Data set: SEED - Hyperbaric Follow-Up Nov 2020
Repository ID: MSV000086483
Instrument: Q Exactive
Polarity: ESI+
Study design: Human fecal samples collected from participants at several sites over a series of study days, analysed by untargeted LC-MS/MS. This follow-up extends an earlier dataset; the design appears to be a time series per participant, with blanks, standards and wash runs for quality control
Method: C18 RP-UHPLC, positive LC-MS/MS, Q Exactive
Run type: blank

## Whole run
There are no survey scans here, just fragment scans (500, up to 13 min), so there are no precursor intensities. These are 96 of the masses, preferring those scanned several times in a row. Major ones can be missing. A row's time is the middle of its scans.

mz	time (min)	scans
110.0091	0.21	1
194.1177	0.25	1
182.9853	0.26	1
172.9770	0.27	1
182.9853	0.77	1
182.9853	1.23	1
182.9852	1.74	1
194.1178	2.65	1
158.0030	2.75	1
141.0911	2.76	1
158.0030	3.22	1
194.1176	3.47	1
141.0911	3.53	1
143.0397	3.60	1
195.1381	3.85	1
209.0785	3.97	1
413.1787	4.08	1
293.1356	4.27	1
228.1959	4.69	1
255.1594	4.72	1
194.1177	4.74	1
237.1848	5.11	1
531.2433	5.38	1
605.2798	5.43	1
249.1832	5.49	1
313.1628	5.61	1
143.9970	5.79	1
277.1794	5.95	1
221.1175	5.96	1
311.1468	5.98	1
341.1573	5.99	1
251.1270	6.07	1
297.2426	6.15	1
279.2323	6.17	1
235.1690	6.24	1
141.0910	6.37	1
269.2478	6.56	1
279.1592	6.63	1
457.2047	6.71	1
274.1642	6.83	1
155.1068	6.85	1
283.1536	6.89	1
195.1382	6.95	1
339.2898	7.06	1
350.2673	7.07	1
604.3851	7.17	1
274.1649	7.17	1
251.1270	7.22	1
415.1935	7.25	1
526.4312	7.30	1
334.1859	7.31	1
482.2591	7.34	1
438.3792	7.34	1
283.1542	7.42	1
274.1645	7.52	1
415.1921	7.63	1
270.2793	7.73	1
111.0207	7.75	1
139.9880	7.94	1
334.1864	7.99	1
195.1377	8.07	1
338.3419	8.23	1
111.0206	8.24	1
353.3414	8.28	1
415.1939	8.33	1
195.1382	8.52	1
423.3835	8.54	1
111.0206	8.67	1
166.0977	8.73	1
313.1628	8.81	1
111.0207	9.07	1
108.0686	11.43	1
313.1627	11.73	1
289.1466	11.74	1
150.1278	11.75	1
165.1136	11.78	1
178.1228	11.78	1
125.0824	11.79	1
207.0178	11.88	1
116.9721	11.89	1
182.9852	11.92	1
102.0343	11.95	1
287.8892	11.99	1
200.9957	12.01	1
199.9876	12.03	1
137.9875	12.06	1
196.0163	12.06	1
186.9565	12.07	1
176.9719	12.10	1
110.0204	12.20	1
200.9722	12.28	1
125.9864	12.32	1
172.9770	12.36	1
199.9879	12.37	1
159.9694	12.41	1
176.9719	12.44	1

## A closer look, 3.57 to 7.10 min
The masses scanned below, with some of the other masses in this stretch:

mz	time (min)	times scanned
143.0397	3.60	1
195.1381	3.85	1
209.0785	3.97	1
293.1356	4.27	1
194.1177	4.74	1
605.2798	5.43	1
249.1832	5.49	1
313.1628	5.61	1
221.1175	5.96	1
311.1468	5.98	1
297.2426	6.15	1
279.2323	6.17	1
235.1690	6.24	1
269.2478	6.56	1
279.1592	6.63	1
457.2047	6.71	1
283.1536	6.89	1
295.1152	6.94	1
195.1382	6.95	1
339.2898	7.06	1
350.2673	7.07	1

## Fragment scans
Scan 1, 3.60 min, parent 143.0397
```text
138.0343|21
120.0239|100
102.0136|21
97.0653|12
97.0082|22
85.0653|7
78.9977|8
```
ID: Fragments with one fitting formula: 97.0653 C6H9O+. No formula scored well. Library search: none.

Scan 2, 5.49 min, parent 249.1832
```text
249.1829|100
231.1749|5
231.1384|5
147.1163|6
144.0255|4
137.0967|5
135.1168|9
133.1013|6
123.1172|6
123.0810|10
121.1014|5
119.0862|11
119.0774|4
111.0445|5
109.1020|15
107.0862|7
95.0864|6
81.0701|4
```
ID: Likely formula C14H26O2 ([M+Na]+, ion C14H26NaO2+). This ion alone may not settle the call.
Fragment ions:
- 81.0701: C6H9+
- 95.0864: C7H11+
- 107.0862: C8H11+
- 109.1020: C8H13+
- 119.0862: C9H11+
- 121.1014: C9H13+
- 123.1172: C9H15+
- 133.1013: C10H13+
- 135.1168: C10H15+
- 137.0967: C9H13O+
- 147.1163: C11H15+
- 249.1829: C14H26NaO2+ precursor

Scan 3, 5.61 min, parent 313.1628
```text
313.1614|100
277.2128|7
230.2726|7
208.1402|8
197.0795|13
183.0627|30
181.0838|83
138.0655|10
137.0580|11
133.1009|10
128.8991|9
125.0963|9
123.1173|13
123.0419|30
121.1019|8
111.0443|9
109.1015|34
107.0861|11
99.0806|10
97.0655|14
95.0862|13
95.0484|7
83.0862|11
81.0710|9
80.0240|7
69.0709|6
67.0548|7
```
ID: Likely formula C14H26O6 ([M+Na]+, ion C14H26NaO6+).
Fragment ions:
- 67.0548: C5H7+
- 69.0709: C5H9+
- 81.0710: C6H9+
- 83.0862: C6H11+
- 95.0862: C7H11+
- 97.0655: C6H9O+
- 99.0806: C6H11O+
- 107.0861: C8H11+
- 109.1015: C8H13+
- 111.0443: C6H7O2+
- 121.1019: C9H13+
- 123.0419: C5H8NaO2+
- 123.1173: C9H15+
- 125.0963: C8H13O+
- 133.1009: C10H13+
- 137.0580: C6H10NaO2+
- 181.0838: C8H14NaO3+
- 183.0627: C7H12NaO4+
- 197.0795: C8H14NaO4+
- 313.1614: C14H26NaO6+ precursor

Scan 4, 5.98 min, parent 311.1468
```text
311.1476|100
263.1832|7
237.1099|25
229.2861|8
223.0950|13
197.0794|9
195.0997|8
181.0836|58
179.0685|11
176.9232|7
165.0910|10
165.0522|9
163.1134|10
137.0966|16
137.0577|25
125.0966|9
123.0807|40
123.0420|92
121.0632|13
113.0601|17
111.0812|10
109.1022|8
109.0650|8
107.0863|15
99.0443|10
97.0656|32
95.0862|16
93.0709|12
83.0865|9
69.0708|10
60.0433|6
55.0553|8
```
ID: Tentative composition C14H24NaO6+.
Fragment ions:
- 55.0553: C4H7+
- 69.0708: C5H9+
- 83.0865: C6H11+
- 93.0709: C7H9+
- 95.0862: C7H11+
- 97.0656: C6H9O+
- 99.0443: C5H7O2+
- 107.0863: C8H11+
- 109.0650: C7H9O+
- 109.1022: C8H13+
- 111.0812: C7H11O+
- 113.0601: C6H9O2+
- 121.0632: C6H10NaO+
- 123.0420: C5H8NaO2+
- 125.0966: C8H13O+
- 137.0577: C6H10NaO2+
- 137.0966: C9H13O+
- 165.0522: C7H10NaO3+
- 165.0910: C10H13O2+
- 179.0685: C8H12NaO3+
- 181.0836: C8H14NaO3+
- 195.0997: C9H16NaO3+
- 197.0794: C8H14NaO4+
- 223.0950: C10H16NaO4+
- 237.1099: C11H18NaO4+
- 311.1476: C14H24NaO6+ precursor

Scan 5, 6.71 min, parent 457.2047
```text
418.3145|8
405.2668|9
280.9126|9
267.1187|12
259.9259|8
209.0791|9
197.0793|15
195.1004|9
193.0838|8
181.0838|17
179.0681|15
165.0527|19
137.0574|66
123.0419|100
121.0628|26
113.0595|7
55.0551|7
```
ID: Candidate ion formulas, none certain: C20H34NaO10+ 0.66. Top candidate: [M+Na]+ of C20H34O10. Under C20H34NaO10+: fragment formulas: 209.0791 C9H14NaO4+, 197.0793 C8H14NaO4+, 195.1004 C9H16NaO3+, 193.0838 C9H14NaO3+, 181.0838 C8H14NaO3+, 179.0681 C8H12NaO3+, 165.0527 C7H10NaO3+, 137.0574 C6H10NaO2+, 123.0419 C5H8NaO2+, 121.0628 C6H10NaO+, 113.0595 C6H9O2+, 55.0551 C4H7+. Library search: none.

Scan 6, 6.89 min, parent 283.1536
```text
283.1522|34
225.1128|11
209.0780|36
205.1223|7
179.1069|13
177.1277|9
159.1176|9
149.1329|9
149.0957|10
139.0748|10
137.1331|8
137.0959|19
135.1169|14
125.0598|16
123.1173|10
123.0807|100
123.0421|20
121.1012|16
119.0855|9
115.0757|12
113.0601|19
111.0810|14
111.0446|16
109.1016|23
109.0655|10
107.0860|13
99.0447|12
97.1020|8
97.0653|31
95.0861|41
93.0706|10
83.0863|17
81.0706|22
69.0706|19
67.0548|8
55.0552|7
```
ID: Likely formula C15H22O5 ([M+H]+, ion C15H23O5+).
Structure candidates for C15H22O5 [M+H]+, most likely first:
- artemisinin, CC1CCC2C(C)C(=O)OC3OC4(C)CCC1C32OO4: 34%
- CC(C=CC1(O)C2(C)COC1(C)CC(O)C2)=CC(=O)O: 9%
- CC1CCC23OOC(C)(O2)C2OC3(C1)C(C)C(=O)C2C: 5%
- not listed: 52%
Fragment ions:
- 55.0552: C4H7+
- 67.0548: C5H7+
- 69.0706: C5H9+
- 81.0706: C6H9+
- 83.0863: C6H11+
- 93.0706: C7H9+
- 95.0861: C7H11+
- 97.0653: C6H9O+
- 97.1020: C7H13+
- 99.0447: C5H7O2+
- 107.0860: C8H11+
- 109.0655: C7H9O+
- 109.1016: C8H13+
- 111.0446: C6H7O2+
- 111.0810: C7H11O+
- 113.0601: C6H9O2+
- 115.0757: C6H11O2+
- 119.0855: C9H11+
- 121.1012: C9H13+
- 123.1173: C9H15+
- 125.0598: C7H9O2+
- 135.1169: C10H15+
- 137.0959: C9H13O+
- 137.1331: C10H17+
- 139.0748: C8H11O2+
- 149.0957: C10H13O+
- 149.1329: C11H17+
- 159.1176: C12H15+
- 177.1277: C12H17O+
- 179.1069: C11H15O2+
- 205.1223: C13H17O2+
- 225.1128: C12H17O4+
- 283.1522: C15H23O5+ precursor

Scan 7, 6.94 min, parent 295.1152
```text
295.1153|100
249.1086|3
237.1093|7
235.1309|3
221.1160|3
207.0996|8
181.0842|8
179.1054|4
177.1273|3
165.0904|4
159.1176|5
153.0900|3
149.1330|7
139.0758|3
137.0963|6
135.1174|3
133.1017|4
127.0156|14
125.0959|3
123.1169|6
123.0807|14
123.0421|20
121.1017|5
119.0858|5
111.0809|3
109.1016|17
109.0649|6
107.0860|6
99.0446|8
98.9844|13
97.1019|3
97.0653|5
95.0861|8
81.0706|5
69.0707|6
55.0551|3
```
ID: Tentative composition C13H20NaO6+.
Fragment ions:
- 55.0551: C4H7+
- 69.0707: C5H9+
- 81.0706: C6H9+
- 95.0861: C7H11+
- 97.0653: C6H9O+
- 97.1019: C7H13+
- 99.0446: C5H7O2+
- 107.0860: C8H11+
- 109.0649: C7H9O+
- 109.1016: C8H13+
- 111.0809: C7H11O+
- 119.0858: C9H11+
- 121.1017: C9H13+
- 123.0421: C5H8NaO2+
- 123.1169: C9H15+
- 125.0959: C8H13O+
- 133.1017: C10H13+
- 135.1174: C10H15+
- 137.0963: C9H13O+
- 139.0758: C8H11O2+
- 149.1330: C11H17+
- 159.1176: C12H15+
- 177.1273: C12H17O+
- 179.1054: C9H16NaO2+
- 181.0842: C8H14NaO3+
- 207.0996: C10H16NaO3+
- 221.1160: C11H18NaO3+
- 295.1153: C13H20NaO6+ precursor

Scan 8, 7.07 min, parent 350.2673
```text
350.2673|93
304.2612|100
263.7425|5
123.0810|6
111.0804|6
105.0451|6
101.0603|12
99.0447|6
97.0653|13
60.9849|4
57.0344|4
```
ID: Fragments with one fitting formula: 111.0804 C7H11O+, 105.0451 C6H5N2+, 101.0603 C5H9O2+, 99.0447 C5H7O2+, 97.0653 C6H9O+. No formula scored well. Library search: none.

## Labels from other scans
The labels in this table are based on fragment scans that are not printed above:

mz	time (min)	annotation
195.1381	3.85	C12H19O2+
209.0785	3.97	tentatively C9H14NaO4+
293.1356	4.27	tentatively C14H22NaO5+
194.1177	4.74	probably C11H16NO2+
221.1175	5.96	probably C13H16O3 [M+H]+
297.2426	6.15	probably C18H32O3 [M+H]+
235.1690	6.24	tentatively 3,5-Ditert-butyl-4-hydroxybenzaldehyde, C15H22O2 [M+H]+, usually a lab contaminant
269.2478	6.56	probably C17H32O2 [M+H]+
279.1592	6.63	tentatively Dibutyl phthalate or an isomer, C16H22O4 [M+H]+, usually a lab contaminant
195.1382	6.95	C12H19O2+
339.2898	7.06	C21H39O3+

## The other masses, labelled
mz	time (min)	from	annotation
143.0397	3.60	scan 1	unassigned
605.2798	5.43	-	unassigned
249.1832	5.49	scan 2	probably C14H26O2 [M+Na]+
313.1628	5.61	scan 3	probably C14H26O6 [M+Na]+
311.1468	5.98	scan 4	tentatively C14H24NaO6+
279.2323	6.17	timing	probably [M+H-H2O]+ of the molecule that gives 297.2426 (C18H32O3)
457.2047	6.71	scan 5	unassigned
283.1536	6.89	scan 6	probably C15H22O5 [M+H]+
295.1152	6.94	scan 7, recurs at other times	tentatively C13H20NaO6+ (perhaps background, or a peak's tail)
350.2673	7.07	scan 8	unassigned

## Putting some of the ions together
- At 6.15 min, 2 masses probably come from one molecule, C18H32O3: 297.2426 [M+H]+ and 279.2323 [M+H-H2O]+.